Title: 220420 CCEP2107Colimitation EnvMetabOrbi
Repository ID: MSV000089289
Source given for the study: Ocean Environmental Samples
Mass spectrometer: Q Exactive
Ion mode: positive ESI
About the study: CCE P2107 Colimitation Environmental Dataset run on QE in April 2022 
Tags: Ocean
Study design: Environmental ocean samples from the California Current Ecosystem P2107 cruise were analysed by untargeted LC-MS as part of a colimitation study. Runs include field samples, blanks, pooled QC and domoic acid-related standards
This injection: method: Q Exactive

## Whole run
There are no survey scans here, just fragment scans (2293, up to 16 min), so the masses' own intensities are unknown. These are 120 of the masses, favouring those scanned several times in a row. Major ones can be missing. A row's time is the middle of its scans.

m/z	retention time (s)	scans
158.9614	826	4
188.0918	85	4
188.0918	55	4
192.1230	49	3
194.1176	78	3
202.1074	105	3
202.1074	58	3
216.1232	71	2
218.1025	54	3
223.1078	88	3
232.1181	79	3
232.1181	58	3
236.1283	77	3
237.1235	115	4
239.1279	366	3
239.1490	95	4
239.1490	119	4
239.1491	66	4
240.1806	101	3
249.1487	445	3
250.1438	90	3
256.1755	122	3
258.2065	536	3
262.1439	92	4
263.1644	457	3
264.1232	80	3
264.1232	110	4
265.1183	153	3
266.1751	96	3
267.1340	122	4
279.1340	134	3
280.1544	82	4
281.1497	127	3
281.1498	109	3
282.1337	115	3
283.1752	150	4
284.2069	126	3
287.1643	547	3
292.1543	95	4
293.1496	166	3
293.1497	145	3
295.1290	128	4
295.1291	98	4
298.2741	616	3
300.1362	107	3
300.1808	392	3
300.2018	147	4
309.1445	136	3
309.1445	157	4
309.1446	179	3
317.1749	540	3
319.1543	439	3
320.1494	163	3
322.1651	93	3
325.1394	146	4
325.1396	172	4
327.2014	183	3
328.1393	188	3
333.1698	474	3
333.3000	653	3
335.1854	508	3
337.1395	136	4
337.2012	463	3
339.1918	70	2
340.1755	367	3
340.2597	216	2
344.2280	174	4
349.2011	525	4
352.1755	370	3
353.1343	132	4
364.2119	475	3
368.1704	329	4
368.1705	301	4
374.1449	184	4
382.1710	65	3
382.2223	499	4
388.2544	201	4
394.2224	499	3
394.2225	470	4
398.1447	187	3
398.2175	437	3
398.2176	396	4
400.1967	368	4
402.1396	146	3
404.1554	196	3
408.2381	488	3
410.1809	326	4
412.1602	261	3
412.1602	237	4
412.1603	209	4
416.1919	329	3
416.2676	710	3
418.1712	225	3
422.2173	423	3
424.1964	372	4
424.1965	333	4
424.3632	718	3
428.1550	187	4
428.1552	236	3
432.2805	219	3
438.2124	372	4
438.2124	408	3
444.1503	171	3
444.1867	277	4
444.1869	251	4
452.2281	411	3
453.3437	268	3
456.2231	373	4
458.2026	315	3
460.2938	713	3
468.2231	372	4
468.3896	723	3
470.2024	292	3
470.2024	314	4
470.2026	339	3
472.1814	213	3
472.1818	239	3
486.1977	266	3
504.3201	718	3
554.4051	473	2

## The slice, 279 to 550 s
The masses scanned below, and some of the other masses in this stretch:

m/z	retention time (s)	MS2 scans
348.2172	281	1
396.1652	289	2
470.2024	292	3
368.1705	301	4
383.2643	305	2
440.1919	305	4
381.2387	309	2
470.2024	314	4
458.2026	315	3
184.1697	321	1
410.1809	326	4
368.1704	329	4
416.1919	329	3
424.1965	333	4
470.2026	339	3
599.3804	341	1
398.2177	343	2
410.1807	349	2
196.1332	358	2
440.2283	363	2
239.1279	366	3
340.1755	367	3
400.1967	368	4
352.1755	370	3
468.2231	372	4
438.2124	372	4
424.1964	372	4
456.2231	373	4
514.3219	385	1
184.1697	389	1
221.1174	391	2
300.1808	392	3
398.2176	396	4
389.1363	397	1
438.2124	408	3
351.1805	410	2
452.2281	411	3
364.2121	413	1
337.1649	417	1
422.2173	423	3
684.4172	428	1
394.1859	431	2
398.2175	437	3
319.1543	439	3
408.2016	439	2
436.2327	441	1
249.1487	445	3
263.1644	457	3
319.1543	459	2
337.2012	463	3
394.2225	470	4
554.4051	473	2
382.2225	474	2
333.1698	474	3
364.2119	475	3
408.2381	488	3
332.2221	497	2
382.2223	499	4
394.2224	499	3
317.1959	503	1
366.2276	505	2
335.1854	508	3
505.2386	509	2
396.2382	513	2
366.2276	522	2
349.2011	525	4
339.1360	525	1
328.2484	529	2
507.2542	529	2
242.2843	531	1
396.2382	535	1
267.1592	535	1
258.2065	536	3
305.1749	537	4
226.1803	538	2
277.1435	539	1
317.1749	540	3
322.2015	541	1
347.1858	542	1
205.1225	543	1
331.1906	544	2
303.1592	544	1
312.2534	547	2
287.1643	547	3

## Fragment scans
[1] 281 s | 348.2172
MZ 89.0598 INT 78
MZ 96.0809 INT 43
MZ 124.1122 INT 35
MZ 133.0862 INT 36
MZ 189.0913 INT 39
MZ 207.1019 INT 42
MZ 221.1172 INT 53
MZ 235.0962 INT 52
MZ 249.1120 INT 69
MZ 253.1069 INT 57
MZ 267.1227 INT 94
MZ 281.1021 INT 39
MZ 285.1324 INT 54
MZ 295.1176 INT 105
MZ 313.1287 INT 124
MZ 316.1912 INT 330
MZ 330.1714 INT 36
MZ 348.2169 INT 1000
Likely formula C20H29NO4 ([M+H]+, ion C20H30NO4+). (p = 0.73).
Annotated peaks: m/z 96.0809 C6H10N+; m/z 124.1122 C8H14N+; m/z 189.0913 C12H13O2+; m/z 207.1019 C12H15O3+; m/z 221.1172 C13H17O3+; m/z 235.0962 C13H15O4+; m/z 249.1120 C14H17O4+ loss of C6H13N; m/z 316.1912 C19H26NO3+ loss of CH4O; m/z 348.2169 C20H30NO4+ precursor

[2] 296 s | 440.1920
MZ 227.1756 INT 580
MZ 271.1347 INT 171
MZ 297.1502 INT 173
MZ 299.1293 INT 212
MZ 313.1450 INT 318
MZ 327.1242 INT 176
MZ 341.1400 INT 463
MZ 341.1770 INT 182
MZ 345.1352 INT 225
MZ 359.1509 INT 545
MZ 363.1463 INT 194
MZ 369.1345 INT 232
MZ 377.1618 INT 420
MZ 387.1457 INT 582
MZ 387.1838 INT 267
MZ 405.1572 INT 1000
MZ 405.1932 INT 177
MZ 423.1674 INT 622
Likely formula C21H26O9 ([M+NH4]+, ion C21H30NO9+).

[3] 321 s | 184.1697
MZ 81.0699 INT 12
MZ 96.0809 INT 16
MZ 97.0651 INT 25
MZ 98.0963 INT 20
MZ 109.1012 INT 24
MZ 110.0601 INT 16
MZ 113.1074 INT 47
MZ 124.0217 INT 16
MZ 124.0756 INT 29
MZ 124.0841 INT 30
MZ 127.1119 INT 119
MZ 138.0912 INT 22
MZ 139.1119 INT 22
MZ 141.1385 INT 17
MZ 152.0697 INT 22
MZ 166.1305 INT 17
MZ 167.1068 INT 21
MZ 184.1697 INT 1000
Likely formula C11H21NO ([M+H]+, ion C11H22NO+).

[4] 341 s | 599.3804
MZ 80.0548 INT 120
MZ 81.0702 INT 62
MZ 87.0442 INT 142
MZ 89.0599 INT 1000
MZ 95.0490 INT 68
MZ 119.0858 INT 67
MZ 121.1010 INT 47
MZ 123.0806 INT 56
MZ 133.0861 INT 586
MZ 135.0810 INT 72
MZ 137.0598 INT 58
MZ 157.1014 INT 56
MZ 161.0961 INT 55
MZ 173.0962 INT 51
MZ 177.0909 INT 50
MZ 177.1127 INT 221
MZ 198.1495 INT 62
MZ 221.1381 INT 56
Tentative formulas, best first: C32H55O10+ 0.22. By mass alone: 157.1014 C12H13+, 137.0598 C8H9O2+, 135.0810 C9H11O+, 133.0861 C6H13O3+, 123.0806 C8H11O+, 119.0858 C9H11+, 95.0490 C6H7O+, 89.0599 C4H9O2+, 87.0442 C4H7O2+, 81.0702 C6H9+.

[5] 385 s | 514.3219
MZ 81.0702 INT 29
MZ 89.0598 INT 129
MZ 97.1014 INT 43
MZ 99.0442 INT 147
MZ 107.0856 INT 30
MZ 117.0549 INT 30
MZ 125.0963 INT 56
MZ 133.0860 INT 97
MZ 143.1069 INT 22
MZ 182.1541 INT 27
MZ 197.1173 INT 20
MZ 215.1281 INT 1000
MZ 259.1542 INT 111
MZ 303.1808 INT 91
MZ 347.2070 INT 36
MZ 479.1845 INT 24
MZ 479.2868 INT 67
Likely formula C23H44O11 ([M+NH4]+, ion C23H48NO11+). (p = 0.78).
Annotated peaks: m/z 89.0598 C4H9O2+; m/z 97.1014 C7H13+; m/z 99.0442 C5H7O2+; m/z 125.0963 C8H13O+; m/z 133.0860 C6H13O3+; m/z 215.1281 C11H19O4+; m/z 259.1542 C13H23O5+; m/z 479.2868 C23H43O10+ loss of H2O + NH3

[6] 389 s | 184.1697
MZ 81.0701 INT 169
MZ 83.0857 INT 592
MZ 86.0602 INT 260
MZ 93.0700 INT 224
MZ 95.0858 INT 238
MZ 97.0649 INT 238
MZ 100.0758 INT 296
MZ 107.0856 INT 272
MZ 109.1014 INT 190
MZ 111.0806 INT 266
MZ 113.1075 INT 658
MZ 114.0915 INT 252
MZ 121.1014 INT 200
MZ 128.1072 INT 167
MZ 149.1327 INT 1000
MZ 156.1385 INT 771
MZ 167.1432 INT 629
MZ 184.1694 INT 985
Likely formula C11H21NO ([M+H]+, ion C11H22NO+). (p = 0.82).
Annotated peaks: m/z 81.0701 C6H9+; m/z 83.0857 C6H11+; m/z 86.0602 C4H8NO+ loss of C7H14; m/z 93.0700 C7H9+; m/z 95.0858 C7H11+ loss of C4H11NO; m/z 97.0649 C6H9O+ loss of C5H13N; m/z 100.0758 C5H10NO+ loss of C6H12; m/z 107.0856 C8H11+; m/z 109.1014 C8H13+ loss of C3H9NO; m/z 111.0806 C7H11O+ loss of C4H11N; m/z 114.0915 C6H12NO+ loss of C5H10; m/z 121.1014 C9H13+; m/z 128.1072 C7H14NO+ loss of C4H8; m/z 149.1327 C11H17+ loss of H2O + NH3; m/z 156.1385 C9H18NO+ loss of C2H4; m/z 167.1432 C11H19O+ loss of NH3; m/z 184.1694 C11H22NO+ precursor

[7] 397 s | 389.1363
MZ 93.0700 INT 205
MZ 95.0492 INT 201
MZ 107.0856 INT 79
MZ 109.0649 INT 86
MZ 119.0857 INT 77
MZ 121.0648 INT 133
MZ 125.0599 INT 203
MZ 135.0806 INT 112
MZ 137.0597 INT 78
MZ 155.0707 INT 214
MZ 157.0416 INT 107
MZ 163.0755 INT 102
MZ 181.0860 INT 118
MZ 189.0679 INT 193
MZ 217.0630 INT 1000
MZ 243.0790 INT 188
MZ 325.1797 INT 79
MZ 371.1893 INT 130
Tentative formulas, best first: C17H26O8P+ 0.75; C22H22NaO5+ 0.08. Top candidate: [M+H]+ of C17H25O8P. If C17H26O8P+: peaks explained: 243.0790 C11H16O4P+, 217.0630 C9H14O4P+, 189.0679 C8H14O3P+, 181.0860 C10H13O3+, 163.0755 C10H11O2+, 155.0707 C8H11O3+, 137.0597 C8H9O2+, 135.0806 C9H11O+, 125.0599 C7H9O2+, 121.0648 C8H9O+, 119.0857 C9H11+, 109.0649 C7H9O+, 107.0856 C8H11+, 95.0492 C6H7O+, 93.0700 C7H9+. Mass differences fit C6H10O4 to 243.0790.

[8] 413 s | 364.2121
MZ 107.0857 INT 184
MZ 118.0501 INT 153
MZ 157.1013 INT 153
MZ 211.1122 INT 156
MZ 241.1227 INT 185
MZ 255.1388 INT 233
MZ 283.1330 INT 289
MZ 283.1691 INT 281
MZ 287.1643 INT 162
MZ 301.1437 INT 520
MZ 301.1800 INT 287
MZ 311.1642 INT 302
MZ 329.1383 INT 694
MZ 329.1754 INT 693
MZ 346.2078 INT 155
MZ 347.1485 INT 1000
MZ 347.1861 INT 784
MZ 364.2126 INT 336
Likely formula C20H26O5 ([M+NH4]+, ion C20H30NO5+). (p = 0.97).
Annotated peaks: m/z 107.0857 C8H11+; m/z 157.1013 C12H13+; m/z 255.1388 C17H19O2+; m/z 283.1330 C18H19O3+; m/z 283.1691 C19H23O2+; m/z 287.1643 C18H23O3+ loss of C2H7NO2; m/z 301.1437 C18H21O4+; m/z 301.1800 C19H25O3+ loss of CH5NO2; m/z 311.1642 C20H23O3+ loss of 2 H2O + NH3; m/z 329.1754 C20H25O4+ loss of H2O + NH3; m/z 347.1861 C20H27O5+ loss of NH3; m/z 364.2126 C20H30NO5+ precursor

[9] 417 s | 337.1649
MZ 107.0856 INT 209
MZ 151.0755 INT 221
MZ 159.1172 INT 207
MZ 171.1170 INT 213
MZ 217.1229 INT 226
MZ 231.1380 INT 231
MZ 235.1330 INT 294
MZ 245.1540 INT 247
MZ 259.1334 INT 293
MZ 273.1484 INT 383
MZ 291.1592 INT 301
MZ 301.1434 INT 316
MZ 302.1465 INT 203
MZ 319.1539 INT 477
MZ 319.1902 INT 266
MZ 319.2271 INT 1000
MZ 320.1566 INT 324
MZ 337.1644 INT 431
Likely formula C18H24O6 ([M+H]+, ion C18H25O6+). (p = 0.88).
Annotated peaks: m/z 107.0856 C8H11+; m/z 151.0755 C9H11O2+; m/z 159.1172 C12H15+; m/z 171.1170 C13H15+; m/z 217.1229 C14H17O2+; m/z 231.1380 C15H19O2+; m/z 235.1330 C14H19O3+; m/z 245.1540 C16H21O2+ loss of C2H4O4; m/z 259.1334 C16H19O3+ loss of C2H6O3; m/z 273.1484 C17H21O3+ loss of CH2O2 + H2O; m/z 291.1592 C17H23O4+ loss of CH2O2; m/z 301.1434 C18H21O4+ loss of 2 H2O; m/z 319.1539 C18H23O5+ loss of H2O; m/z 337.1644 C18H25O6+ precursor

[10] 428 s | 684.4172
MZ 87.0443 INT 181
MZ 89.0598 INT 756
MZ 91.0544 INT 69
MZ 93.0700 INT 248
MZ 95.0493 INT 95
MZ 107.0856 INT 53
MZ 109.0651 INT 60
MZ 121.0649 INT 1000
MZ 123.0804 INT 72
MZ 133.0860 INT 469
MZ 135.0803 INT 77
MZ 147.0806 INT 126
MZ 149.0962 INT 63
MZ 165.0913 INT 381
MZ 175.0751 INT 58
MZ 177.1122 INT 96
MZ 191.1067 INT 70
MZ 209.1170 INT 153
[M+NH4]+ of C32H58O14; best candidate, uncertain: OCCOCCOCCOCCOCCOCCOCCOCCOCCOCCOCCOCCOCCOc1ccccc1. (p = 0.58). Likely class: Phenol ethers.
Annotated peaks: m/z 87.0443 C4H7O2+; m/z 89.0598 C4H9O2+; m/z 91.0544 C7H7+; m/z 93.0700 C7H9+; m/z 95.0493 C6H7O+; m/z 107.0856 C8H11+; m/z 109.0651 C7H9O+; m/z 121.0649 C8H9O+; m/z 123.0804 C8H11O+; m/z 133.0860 C6H13O3+; m/z 135.0803 C9H11O+; m/z 147.0806 C10H11O+; m/z 149.0962 C10H13O+; m/z 165.0913 C10H13O2+; m/z 175.0751 C11H11O2+; m/z 177.1122 C8H17O4+; m/z 191.1067 C12H15O2+; m/z 209.1170 C12H17O3+
Possible structures for C32H58O14 [M+NH4]+ (probability): OCCOCCOCCOCCOCCOCCOCCOCCOCCOCCOCCOCCOCCOc1ccccc1: 58%; other: 42%

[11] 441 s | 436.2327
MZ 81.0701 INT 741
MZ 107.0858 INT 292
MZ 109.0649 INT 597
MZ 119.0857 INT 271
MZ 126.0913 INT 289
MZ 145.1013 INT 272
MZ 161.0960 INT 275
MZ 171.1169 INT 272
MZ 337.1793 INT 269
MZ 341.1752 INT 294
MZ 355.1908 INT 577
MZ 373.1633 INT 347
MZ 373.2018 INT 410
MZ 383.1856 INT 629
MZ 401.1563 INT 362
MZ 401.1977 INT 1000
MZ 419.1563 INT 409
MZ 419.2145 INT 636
Composition C23H34NO7+; not identified further. (p = 0.91).
Annotated peaks: m/z 81.0701 C6H9+; m/z 107.0858 C8H11+; m/z 109.0649 C7H9O+; m/z 119.0857 C9H11+; m/z 145.1013 C11H13+; m/z 161.0960 C11H13O+; m/z 171.1169 C13H15+; m/z 337.1793 C22H25O3+; m/z 341.1752 C21H25O4+; m/z 355.1908 C22H27O4+; m/z 373.2018 C22H29O5+ loss of CH5NO2; m/z 383.1856 C23H27O5+ loss of 2 H2O + NH3

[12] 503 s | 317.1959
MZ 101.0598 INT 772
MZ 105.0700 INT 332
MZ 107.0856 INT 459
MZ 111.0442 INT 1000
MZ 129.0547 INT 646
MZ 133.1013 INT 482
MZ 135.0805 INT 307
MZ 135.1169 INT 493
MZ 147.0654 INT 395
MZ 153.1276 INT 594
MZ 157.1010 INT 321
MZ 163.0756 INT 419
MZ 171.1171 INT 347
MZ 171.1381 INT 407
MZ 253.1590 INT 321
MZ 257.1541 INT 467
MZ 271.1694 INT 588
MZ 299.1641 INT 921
Likely formula C16H28O6 ([M+H]+, ion C16H29O6+). A better scan would help confirm this. (p = 0.89).
Annotated peaks: m/z 101.0598 C5H9O2+; m/z 105.0700 C8H9+; m/z 107.0856 C8H11+; m/z 111.0442 C6H7O2+; m/z 129.0547 C6H9O3+; m/z 133.1013 C10H13+; m/z 135.0805 C9H11O+; m/z 135.1169 C10H15+; m/z 147.0654 C6H11O4+; m/z 153.1276 C10H17O+; m/z 157.1010 C12H13+; m/z 163.0756 C10H11O2+; m/z 171.1171 C13H15+; m/z 171.1381 C10H19O2+

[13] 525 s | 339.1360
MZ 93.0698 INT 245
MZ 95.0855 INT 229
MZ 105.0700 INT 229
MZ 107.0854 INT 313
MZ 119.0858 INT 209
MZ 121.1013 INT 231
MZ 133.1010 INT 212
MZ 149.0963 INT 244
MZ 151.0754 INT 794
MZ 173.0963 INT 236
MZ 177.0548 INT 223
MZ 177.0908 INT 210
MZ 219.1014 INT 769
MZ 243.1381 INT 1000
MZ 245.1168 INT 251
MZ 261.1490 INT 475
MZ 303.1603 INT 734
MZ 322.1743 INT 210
Tentative formulas, best first: C17H24O5P+ 0.10. Mass differences fit HCl to 303.1603. By mass alone: 151.0754 C9H11O2+, 149.0963 C10H13O+, 133.1010 C10H13+, 121.1013 C9H13+, 119.0858 C9H11+, 107.0854 C8H11+, 105.0700 C8H9+, 95.0855 C7H11+, 93.0698 C7H9+.

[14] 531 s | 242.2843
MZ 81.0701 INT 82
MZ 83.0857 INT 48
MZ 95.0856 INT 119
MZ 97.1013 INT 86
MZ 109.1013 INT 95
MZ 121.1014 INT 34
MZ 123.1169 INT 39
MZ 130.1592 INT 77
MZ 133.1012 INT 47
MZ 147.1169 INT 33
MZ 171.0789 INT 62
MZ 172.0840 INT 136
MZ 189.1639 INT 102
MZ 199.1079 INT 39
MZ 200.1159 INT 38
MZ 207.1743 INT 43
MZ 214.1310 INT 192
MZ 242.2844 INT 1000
Ion formula probably C16H36N+.

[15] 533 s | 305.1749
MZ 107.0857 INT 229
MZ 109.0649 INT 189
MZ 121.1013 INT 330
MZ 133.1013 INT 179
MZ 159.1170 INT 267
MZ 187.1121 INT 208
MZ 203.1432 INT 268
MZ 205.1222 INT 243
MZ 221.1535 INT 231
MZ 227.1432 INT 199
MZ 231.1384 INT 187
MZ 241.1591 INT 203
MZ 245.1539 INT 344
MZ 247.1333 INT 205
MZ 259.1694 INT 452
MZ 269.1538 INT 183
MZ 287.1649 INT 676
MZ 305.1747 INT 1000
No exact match. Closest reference: parthenolide, C=C1C(=O)OC2C1CCC(C)=CCCC1(C)OC21 ([M+H]+ 249.1485), shifted by +56.0262 (+C3H4O). Formula C18H24O4, [M+H]+. The link is tentative.
Annotated peaks: m/z 107.0857 C8H11+; m/z 109.0649 C7H9O+; m/z 121.1013 C9H13+; m/z 133.1013 C10H13+; m/z 159.1170 C12H15+; m/z 187.1121 C13H15O+; m/z 203.1432 C14H19O+; m/z 227.1432 C16H19O+ loss of C2H6O3; m/z 231.1384 C15H19O2+ loss of C3H6O2; m/z 241.1591 C17H21O+ loss of CH2O2 + H2O; m/z 245.1539 C16H21O2+ loss of C2H4O2; m/z 247.1333 C15H19O3+ loss of C3H6O; m/z 259.1694 C17H23O2+ loss of CH2O2; m/z 269.1538 C18H21O2+ loss of 2 H2O; m/z 287.1649 C18H23O3+ loss of H2O; m/z 305.1747 C18H25O4+ precursor

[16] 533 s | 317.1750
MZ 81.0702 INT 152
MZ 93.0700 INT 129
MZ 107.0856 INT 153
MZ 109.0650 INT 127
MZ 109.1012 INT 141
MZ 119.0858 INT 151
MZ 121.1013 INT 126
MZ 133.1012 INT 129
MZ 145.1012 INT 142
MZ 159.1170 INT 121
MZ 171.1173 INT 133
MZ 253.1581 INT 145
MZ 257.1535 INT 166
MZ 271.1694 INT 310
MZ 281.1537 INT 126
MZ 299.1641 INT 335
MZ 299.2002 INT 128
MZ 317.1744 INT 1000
Composition C19H25O4+; not identified further. (p = 1.00).
Annotated peaks: m/z 81.0702 C6H9+; m/z 93.0700 C7H9+; m/z 107.0856 C8H11+; m/z 109.0650 C7H9O+; m/z 109.1012 C8H13+; m/z 119.0858 C9H11+; m/z 121.1013 C9H13+; m/z 133.1012 C10H13+; m/z 145.1012 C11H13+; m/z 159.1170 C12H15+; m/z 171.1173 C13H15+; m/z 253.1581 C18H21O+ loss of CH2O2 + H2O; m/z 257.1535 C17H21O2+ loss of C2H4O2; m/z 271.1694 C18H23O2+ loss of CH2O2; m/z 281.1537 C19H21O2+ loss of 2 H2O; m/z 299.1641 C19H23O3+ loss of H2O; m/z 317.1744 C19H25O4+ precursor

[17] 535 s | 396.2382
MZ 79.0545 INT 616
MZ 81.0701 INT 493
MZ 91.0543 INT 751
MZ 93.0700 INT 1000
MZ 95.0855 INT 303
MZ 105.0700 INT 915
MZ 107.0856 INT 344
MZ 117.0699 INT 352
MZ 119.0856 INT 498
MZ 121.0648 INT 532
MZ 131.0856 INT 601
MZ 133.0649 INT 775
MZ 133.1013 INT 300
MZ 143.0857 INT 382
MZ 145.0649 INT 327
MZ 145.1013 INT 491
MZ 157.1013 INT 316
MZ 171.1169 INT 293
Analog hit: 2(3H)-Furanone, 5-[4-[1-(acetyloxy)-4-oxo-5-[(2Z)-2-penten-1-yl]-2-cyclopenten-1-yl]butyl]dihydro- | CCC=CCC1C(=O)C=CC1(CCCCC1CCC(=O)O1)OC(C)=O | [M+NH4]+ | delta +30.0106 | +CH2O. Likely C21H30O6, observed as [M+NH4]+. The formula is firmer than the structure.
Annotated peaks: m/z 79.0545 C6H7+; m/z 81.0701 C6H9+; m/z 91.0543 C7H7+; m/z 93.0700 C7H9+; m/z 95.0855 C7H11+; m/z 105.0700 C8H9+; m/z 107.0856 C8H11+; m/z 117.0699 C9H9+; m/z 119.0856 C9H11+; m/z 121.0648 C8H9O+; m/z 131.0856 C10H11+; m/z 133.0649 C9H9O+; m/z 133.1013 C10H13+; m/z 143.0857 C11H11+; m/z 145.0649 C10H9O+; m/z 145.1013 C11H13+; m/z 157.1013 C12H13+

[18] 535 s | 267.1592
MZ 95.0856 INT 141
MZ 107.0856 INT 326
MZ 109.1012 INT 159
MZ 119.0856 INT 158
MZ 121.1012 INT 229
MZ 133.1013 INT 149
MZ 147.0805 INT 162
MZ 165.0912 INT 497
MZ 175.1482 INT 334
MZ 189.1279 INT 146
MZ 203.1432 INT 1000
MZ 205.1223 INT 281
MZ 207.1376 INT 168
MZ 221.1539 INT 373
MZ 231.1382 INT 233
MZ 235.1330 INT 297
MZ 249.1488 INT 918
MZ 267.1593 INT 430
Composition C15H23O4+; not identified further. (p = 1.00). Likely class: Prenol lipids.
Annotated peaks: m/z 95.0856 C7H11+; m/z 107.0856 C8H11+; m/z 109.1012 C8H13+; m/z 119.0856 C9H11+; m/z 121.1012 C9H13+; m/z 133.1013 C10H13+; m/z 147.0805 C10H11O+; m/z 165.0912 C10H13O2+; m/z 175.1482 C13H19+ loss of C2H4O4; m/z 189.1279 C13H17O+ loss of C2H6O3; m/z 203.1432 C14H19O+ loss of CH2O2 + H2O; m/z 205.1223 C13H17O2+ loss of C2H6O2; m/z 207.1376 C13H19O2+ loss of C2H4O2; m/z 221.1539 C14H21O2+ loss of CH2O2; m/z 231.1382 C15H19O2+ loss of 2 H2O; m/z 235.1330 C14H19O3+ loss of CH4O; m/z 249.1488 C15H21O3+ loss of H2O; m/z 267.1593 C15H23O4+ precursor

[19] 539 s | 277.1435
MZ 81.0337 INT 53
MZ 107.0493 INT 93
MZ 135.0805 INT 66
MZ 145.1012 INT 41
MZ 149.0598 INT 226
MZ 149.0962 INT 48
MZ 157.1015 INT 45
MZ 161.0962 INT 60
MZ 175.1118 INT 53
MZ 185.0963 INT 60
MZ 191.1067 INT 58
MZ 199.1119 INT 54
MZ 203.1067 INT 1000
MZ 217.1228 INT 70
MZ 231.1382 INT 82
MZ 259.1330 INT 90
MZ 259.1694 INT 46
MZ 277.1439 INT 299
Composition C16H21O4+; not identified further. (p = 1.00).
Annotated peaks: m/z 81.0337 C5H5O+; m/z 107.0493 C7H7O+; m/z 135.0805 C9H11O+; m/z 145.1012 C11H13+; m/z 149.0598 C9H9O2+; m/z 149.0962 C10H13O+; m/z 157.1015 C12H13+; m/z 161.0962 C11H13O+; m/z 175.1118 C12H15O+; m/z 185.0963 C13H13O+ loss of C3H8O3; m/z 191.1067 C12H15O2+ loss of C4H6O2; m/z 199.1119 C14H15O+ loss of C2H6O3; m/z 203.1067 C13H15O2+ loss of C3H6O2; m/z 217.1228 C14H17O2+ loss of C2H4O2; m/z 231.1382 C15H19O2+ loss of CH2O2; m/z 259.1330 C16H19O3+ loss of H2O; m/z 277.1439 C16H21O4+ precursor

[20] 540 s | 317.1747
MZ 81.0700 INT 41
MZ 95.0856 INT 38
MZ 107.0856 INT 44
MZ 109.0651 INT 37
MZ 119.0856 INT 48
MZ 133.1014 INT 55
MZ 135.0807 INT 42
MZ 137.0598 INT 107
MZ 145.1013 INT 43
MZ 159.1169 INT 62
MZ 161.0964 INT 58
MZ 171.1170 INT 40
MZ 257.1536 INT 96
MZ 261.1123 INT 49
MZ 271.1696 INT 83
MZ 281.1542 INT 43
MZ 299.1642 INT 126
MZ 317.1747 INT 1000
Composition C19H25O4+; not identified further. (p = 1.00).
Annotated peaks: m/z 81.0700 C6H9+; m/z 95.0856 C7H11+; m/z 107.0856 C8H11+; m/z 109.0651 C7H9O+; m/z 119.0856 C9H11+; m/z 133.1014 C10H13+; m/z 135.0807 C9H11O+; m/z 137.0598 C8H9O2+; m/z 145.1013 C11H13+; m/z 159.1169 C12H15+; m/z 161.0964 C11H13O+; m/z 171.1170 C13H15+; m/z 257.1536 C17H21O2+ loss of C2H4O2; m/z 261.1123 C15H17O4+ loss of C4H8; m/z 271.1696 C18H23O2+ loss of CH2O2; m/z 281.1542 C19H21O2+ loss of 2 H2O; m/z 299.1642 C19H23O3+ loss of H2O; m/z 317.1747 C19H25O4+ precursor

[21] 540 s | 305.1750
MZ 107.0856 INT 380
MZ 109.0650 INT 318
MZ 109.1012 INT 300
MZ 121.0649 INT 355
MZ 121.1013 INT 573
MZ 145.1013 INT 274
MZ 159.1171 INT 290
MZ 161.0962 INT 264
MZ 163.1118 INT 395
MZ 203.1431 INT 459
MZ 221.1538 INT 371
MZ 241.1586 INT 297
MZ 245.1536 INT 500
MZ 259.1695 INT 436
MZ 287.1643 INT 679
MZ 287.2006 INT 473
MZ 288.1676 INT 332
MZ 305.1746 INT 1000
Composition C18H25O4+; not identified further. (p = 1.00).
Annotated peaks: m/z 107.0856 C8H11+; m/z 109.0650 C7H9O+; m/z 109.1012 C8H13+; m/z 121.0649 C8H9O+; m/z 121.1013 C9H13+; m/z 145.1013 C11H13+; m/z 159.1171 C12H15+; m/z 161.0962 C11H13O+; m/z 163.1118 C11H15O+; m/z 203.1431 C14H19O+; m/z 221.1538 C14H21O2+ loss of C4H4O2; m/z 241.1586 C17H21O+ loss of CH2O2 + H2O; m/z 245.1536 C16H21O2+ loss of C2H4O2; m/z 259.1695 C17H23O2+ loss of CH2O2; m/z 287.1643 C18H23O3+ loss of H2O; m/z 305.1746 C18H25O4+ precursor

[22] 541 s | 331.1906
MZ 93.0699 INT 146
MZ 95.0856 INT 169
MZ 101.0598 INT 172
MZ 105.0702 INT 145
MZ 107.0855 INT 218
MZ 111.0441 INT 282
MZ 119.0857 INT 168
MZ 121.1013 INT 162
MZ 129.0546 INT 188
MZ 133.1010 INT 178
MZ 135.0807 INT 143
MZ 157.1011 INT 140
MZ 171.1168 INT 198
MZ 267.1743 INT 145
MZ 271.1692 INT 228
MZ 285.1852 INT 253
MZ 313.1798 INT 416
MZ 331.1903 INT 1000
Composition C20H27O4+; not identified further. (p = 0.99).
Annotated peaks: m/z 93.0699 C7H9+; m/z 95.0856 C7H11+; m/z 101.0598 C5H9O2+; m/z 105.0702 C8H9+; m/z 107.0855 C8H11+; m/z 111.0441 C6H7O2+; m/z 119.0857 C9H11+; m/z 121.1013 C9H13+; m/z 129.0546 C6H9O3+; m/z 133.1010 C10H13+; m/z 135.0807 C9H11O+; m/z 157.1011 C12H13+; m/z 171.1168 C13H15+; m/z 267.1743 C19H23O+ loss of CH2O2 + H2O; m/z 271.1692 C18H23O2+ loss of C2H4O2; m/z 285.1852 C19H25O2+ loss of CH2O2; m/z 313.1798 C20H25O3+ loss of H2O; m/z 331.1903 C20H27O4+ precursor

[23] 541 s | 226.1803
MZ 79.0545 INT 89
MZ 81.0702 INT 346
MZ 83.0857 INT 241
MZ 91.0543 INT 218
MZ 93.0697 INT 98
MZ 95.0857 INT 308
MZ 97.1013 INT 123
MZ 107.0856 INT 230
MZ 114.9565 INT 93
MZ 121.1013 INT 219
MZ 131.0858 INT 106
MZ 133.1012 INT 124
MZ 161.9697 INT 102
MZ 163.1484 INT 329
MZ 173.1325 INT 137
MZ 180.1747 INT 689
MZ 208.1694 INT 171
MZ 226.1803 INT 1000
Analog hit: Brassylic acid | O=C(O)CCCCCCCCCCCC(=O)O | [M+H-H2O]+ | delta -0.9840 | +HN -O. Ion formula C13H24NO2+. The formula is firmer than the structure.
Annotated peaks: m/z 79.0545 C6H7+; m/z 81.0702 C6H9+; m/z 83.0857 C6H11+; m/z 91.0543 C7H7+; m/z 93.0697 C7H9+; m/z 95.0857 C7H11+; m/z 97.1013 C7H13+; m/z 107.0856 C8H11+; m/z 121.1013 C9H13+; m/z 131.0858 C10H11+; m/z 163.1484 C12H19+ loss of CH5NO2; m/z 173.1325 C13H17+ loss of 2 H2O + NH3; m/z 180.1747 C12H22N+ loss of CH2O2; m/z 208.1694 C13H22NO+ loss of H2O; m/z 226.1803 C13H24NO2+ precursor

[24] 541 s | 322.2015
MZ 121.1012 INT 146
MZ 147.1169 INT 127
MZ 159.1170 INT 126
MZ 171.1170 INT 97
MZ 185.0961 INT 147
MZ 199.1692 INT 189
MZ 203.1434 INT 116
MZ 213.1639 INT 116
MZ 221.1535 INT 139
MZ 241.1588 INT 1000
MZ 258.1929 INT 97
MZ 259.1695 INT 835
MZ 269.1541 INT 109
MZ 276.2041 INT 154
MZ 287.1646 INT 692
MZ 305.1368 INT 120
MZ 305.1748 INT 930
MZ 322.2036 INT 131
Likely formula C18H24O4 ([M+NH4]+, ion C18H28NO4+). (p = 0.99).
Annotated peaks: m/z 121.1012 C9H13+; m/z 147.1169 C11H15+; m/z 159.1170 C12H15+; m/z 171.1170 C13H15+; m/z 199.1692 C12H23O2+; m/z 203.1434 C14H19O+; m/z 213.1639 C16H21+; m/z 221.1535 C14H21O2+; m/z 241.1588 C17H21O+; m/z 259.1695 C17H23O2+ loss of CH5NO2; m/z 269.1541 C18H21O2+ loss of 2 H2O + NH3; m/z 287.1646 C18H23O3+ loss of H2O + NH3; m/z 305.1748 C18H25O4+ loss of NH3; m/z 322.2036 C18H28NO4+ precursor
Possible structures for C18H24O4 [M+NH4]+ (probability): C=C1CCC(C2CC(=O)OC2=O)C(=O)CCC2C1CC2(C)C: 12%; CC(C)=C1C(=O)OC2CCC3C(=C(C)C)C(=O)OC3CCC12: 4%; other: 84%

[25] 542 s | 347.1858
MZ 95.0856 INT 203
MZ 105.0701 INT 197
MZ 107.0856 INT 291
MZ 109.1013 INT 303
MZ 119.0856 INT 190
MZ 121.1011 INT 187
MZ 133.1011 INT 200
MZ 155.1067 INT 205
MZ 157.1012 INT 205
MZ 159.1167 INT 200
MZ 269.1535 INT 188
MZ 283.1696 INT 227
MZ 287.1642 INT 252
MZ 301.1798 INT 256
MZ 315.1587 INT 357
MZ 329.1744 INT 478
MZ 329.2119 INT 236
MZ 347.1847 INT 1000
Composition C20H27O5+; not identified further. (p = 1.00).
Annotated peaks: m/z 95.0856 C7H11+; m/z 105.0701 C8H9+; m/z 107.0856 C8H11+; m/z 109.1013 C8H13+; m/z 119.0856 C9H11+; m/z 121.1011 C9H13+; m/z 133.1011 C10H13+; m/z 155.1067 C9H15O2+; m/z 157.1012 C12H13+; m/z 159.1167 C12H15+; m/z 269.1535 C18H21O2+ loss of C2H6O3; m/z 283.1696 C19H23O2+ loss of CH2O2 + H2O; m/z 287.1642 C18H23O3+ loss of C2H4O2; m/z 301.1798 C19H25O3+ loss of CH2O2; m/z 315.1587 C19H23O4+ loss of CH4O; m/z 329.1744 C20H25O4+ loss of H2O; m/z 347.1847 C20H27O5+ precursor

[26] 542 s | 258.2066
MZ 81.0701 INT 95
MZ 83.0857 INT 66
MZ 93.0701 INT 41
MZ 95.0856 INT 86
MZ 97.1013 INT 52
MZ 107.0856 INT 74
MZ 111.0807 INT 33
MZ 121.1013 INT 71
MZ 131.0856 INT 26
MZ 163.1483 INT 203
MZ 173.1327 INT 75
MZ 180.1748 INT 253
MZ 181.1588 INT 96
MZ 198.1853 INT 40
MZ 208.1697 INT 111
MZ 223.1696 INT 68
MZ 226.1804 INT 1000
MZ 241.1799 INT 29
Composition C14H28NO3+; not identified further. (p = 1.00). Likely class: Fatty Acyls.
Annotated peaks: m/z 81.0701 C6H9+; m/z 83.0857 C6H11+; m/z 93.0701 C7H9+; m/z 95.0856 C7H11+; m/z 97.1013 C7H13+; m/z 107.0856 C8H11+; m/z 121.1013 C9H13+; m/z 163.1483 C12H19+; m/z 173.1327 C13H17+; m/z 180.1748 C12H22N+ loss of C2H6O3; m/z 181.1588 C12H21O+ loss of C2H7NO2; m/z 198.1853 C12H24NO+ loss of C2H4O2; m/z 208.1697 C13H22NO+; m/z 223.1696 C14H23O2+ loss of H2O + NH3; m/z 226.1804 C13H24NO2+ loss of CH4O

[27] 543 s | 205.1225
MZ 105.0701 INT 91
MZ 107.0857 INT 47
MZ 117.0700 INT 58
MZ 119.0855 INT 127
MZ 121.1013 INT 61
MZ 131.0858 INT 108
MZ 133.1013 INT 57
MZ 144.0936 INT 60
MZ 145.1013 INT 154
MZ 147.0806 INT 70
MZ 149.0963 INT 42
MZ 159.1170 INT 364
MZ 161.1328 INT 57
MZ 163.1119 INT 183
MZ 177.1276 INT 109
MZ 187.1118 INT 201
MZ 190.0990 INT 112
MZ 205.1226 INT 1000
Composition C13H17O2+; not identified further. (p = 1.00).
Annotated peaks: m/z 105.0701 C8H9+; m/z 107.0857 C8H11+ loss of C5H6O2; m/z 117.0700 C9H9+ loss of C4H8O2; m/z 119.0855 C9H11+ loss of C4H6O2; m/z 121.1013 C9H13+ loss of C4H4O2; m/z 131.0858 C10H11+ loss of C3H6O2; m/z 133.1013 C10H13+ loss of C3H4O2; m/z 144.0936 C11H12+•; m/z 145.1013 C11H13+ loss of C2H4O2; m/z 147.0806 C10H11O+ loss of C3H6O; m/z 149.0963 C10H13O+ loss of C3H4O; m/z 159.1170 C12H15+ loss of CH2O2; m/z 161.1328 C12H17+ loss of CO2; m/z 163.1119 C11H15O+ loss of C2H2O; m/z 177.1276 C12H17O+ loss of CO; m/z 187.1118 C13H15O+ loss of H2O; m/z 190.0990 C12H14O2+•; m/z 205.1226 C13H17O2+ precursor

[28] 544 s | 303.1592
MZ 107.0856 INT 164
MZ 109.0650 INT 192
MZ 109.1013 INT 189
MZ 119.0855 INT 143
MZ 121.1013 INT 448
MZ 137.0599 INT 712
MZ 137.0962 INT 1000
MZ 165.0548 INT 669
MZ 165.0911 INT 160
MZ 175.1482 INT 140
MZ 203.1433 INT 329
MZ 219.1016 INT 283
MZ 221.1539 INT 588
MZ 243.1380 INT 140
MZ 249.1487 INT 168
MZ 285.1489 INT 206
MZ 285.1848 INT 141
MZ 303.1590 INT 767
Composition C18H23O4+; not identified further. (p = 1.00).
Annotated peaks: m/z 107.0856 C8H11+; m/z 109.0650 C7H9O+; m/z 109.1013 C8H13+; m/z 119.0855 C9H11+; m/z 121.1013 C9H13+; m/z 137.0599 C8H9O2+; m/z 137.0962 C9H13O+; m/z 165.0548 C9H9O3+; m/z 165.0911 C10H13O2+; m/z 175.1482 C13H19+; m/z 203.1433 C14H19O+; m/z 219.1016 C13H15O3+ loss of C5H8O; m/z 221.1539 C14H21O2+ loss of C4H2O2; m/z 243.1380 C16H19O2+ loss of C2H4O2; m/z 249.1487 C15H21O3+ loss of C3H2O; m/z 285.1489 C18H21O3+ loss of H2O; m/z 303.1590 C18H23O4+ precursor

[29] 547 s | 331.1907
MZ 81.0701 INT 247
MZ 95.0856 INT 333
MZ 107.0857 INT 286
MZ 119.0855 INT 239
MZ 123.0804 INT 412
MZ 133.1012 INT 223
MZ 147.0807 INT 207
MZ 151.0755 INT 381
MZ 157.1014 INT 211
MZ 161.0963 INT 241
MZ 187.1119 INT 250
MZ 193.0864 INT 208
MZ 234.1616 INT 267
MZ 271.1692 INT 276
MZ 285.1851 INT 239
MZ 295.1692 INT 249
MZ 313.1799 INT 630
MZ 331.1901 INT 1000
Composition C20H27O4+; not identified further. (p = 1.00).
Annotated peaks: m/z 81.0701 C6H9+; m/z 95.0856 C7H11+; m/z 107.0857 C8H11+; m/z 119.0855 C9H11+; m/z 123.0804 C8H11O+; m/z 133.1012 C10H13+; m/z 147.0807 C10H11O+; m/z 151.0755 C9H11O2+; m/z 157.1014 C12H13+; m/z 161.0963 C11H13O+; m/z 187.1119 C13H15O+; m/z 193.0864 C11H13O3+; m/z 234.1616 C15H22O2+•; m/z 271.1692 C18H23O2+ loss of C2H4O2; m/z 285.1851 C19H25O2+ loss of CH2O2; m/z 295.1692 C20H23O2+ loss of 2 H2O; m/z 313.1799 C20H25O3+ loss of H2O; m/z 331.1901 C20H27O4+ precursor

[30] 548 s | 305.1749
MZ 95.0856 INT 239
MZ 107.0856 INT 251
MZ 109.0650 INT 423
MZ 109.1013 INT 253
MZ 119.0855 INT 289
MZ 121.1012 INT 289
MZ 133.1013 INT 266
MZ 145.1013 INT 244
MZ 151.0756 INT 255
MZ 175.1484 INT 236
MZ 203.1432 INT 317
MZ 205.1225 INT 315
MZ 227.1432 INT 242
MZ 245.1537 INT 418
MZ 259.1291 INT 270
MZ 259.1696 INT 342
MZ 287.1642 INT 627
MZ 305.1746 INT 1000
Composition C18H25O4+; not identified further. (p = 1.00).
Annotated peaks: m/z 95.0856 C7H11+; m/z 107.0856 C8H11+; m/z 109.0650 C7H9O+; m/z 109.1013 C8H13+; m/z 119.0855 C9H11+; m/z 121.1012 C9H13+; m/z 133.1013 C10H13+; m/z 145.1013 C11H13+; m/z 151.0756 C9H11O2+; m/z 175.1484 C13H19+; m/z 203.1432 C14H19O+; m/z 205.1225 C13H17O2+; m/z 227.1432 C16H19O+ loss of C2H6O3; m/z 245.1537 C16H21O2+ loss of C2H4O2; m/z 259.1696 C17H23O2+ loss of CH2O2; m/z 287.1642 C18H23O3+ loss of H2O; m/z 305.1746 C18H25O4+ precursor

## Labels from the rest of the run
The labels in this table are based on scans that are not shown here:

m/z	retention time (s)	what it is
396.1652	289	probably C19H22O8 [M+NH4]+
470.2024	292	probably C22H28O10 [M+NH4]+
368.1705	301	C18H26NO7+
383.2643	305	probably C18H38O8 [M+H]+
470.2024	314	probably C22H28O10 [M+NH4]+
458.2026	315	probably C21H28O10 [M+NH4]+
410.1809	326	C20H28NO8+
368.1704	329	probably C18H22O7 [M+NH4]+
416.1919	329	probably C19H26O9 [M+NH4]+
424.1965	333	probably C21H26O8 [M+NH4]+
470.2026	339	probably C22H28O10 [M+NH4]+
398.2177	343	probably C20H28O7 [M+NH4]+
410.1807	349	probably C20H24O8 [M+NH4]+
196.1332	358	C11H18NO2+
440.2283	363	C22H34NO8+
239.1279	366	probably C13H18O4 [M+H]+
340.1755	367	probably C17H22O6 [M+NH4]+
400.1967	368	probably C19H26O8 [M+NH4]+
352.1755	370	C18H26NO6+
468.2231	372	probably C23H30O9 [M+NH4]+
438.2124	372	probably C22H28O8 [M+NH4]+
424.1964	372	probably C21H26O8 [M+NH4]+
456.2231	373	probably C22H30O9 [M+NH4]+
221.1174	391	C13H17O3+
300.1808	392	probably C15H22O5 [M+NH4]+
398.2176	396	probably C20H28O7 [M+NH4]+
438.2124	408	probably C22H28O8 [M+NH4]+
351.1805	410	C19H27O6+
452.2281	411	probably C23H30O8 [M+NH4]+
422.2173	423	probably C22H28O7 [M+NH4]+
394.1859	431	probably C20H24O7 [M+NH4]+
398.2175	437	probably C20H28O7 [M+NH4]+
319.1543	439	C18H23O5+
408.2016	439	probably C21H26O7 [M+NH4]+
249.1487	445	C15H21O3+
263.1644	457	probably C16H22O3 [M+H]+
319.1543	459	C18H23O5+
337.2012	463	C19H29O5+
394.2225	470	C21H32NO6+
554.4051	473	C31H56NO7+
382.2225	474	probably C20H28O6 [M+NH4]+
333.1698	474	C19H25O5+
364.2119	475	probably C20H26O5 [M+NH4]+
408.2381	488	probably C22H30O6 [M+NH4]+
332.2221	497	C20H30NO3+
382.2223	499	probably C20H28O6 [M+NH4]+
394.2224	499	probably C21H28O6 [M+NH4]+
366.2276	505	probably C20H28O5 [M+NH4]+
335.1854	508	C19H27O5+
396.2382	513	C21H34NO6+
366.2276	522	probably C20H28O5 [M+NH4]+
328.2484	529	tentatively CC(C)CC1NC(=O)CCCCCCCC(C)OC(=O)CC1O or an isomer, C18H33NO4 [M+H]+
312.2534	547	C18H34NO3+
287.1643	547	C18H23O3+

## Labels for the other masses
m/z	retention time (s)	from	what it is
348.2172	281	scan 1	probably C20H29NO4 [M+H]+
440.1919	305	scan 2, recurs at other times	probably C21H26O9 [M+NH4]+ (perhaps background, or a peak's tail)
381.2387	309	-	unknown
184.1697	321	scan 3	probably C11H21NO [M+H]+
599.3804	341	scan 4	unknown
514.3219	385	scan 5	probably C23H44O11 [M+NH4]+, in a PEG-type series, so probably a contaminant
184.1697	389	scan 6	probably C11H21NO [M+H]+
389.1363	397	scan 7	unknown
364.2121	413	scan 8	probably C20H26O5 [M+NH4]+
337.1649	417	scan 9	probably C18H24O6 [M+H]+
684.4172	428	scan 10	tentatively OCCOCCOCCOCCOCCOCCOCCOCCOCCOCCOCCOCCOCCOc1ccccc1, C32H58O14 [M+NH4]+, usually a lab contaminant
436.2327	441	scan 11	C23H34NO7+
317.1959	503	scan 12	probably C16H28O6 [M+H]+
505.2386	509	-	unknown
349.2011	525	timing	probably [M+H]+ of the molecule that gives 366.2276 (C20H28O5)
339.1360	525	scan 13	unknown
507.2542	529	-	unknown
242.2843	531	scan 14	tentatively C16H36N+
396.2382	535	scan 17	probably C21H30O6 [M+NH4]+
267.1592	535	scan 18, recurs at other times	C15H23O4+ (perhaps background, or a peak's tail)
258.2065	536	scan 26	C14H28NO3+
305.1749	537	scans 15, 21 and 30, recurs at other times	probably C18H24O4 [M+H]+ (perhaps background, or a peak's tail)
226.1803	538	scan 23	C13H24NO2+
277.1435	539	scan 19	C16H21O4+
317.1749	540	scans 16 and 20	C19H25O4+
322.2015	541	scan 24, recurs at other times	probably C18H24O4 [M+NH4]+ (perhaps background, or a peak's tail)
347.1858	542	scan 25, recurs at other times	C20H27O5+ (perhaps background, or a peak's tail)
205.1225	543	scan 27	C13H17O2+
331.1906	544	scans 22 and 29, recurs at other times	C20H27O4+ (perhaps background, or a peak's tail)
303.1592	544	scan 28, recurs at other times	C18H23O4+ (perhaps background, or a peak's tail)

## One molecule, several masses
- At 522 s, 2 masses probably come from one molecule, C20H28O5: 366.2276 [M+NH4]+ and 349.2011 [M+H]+.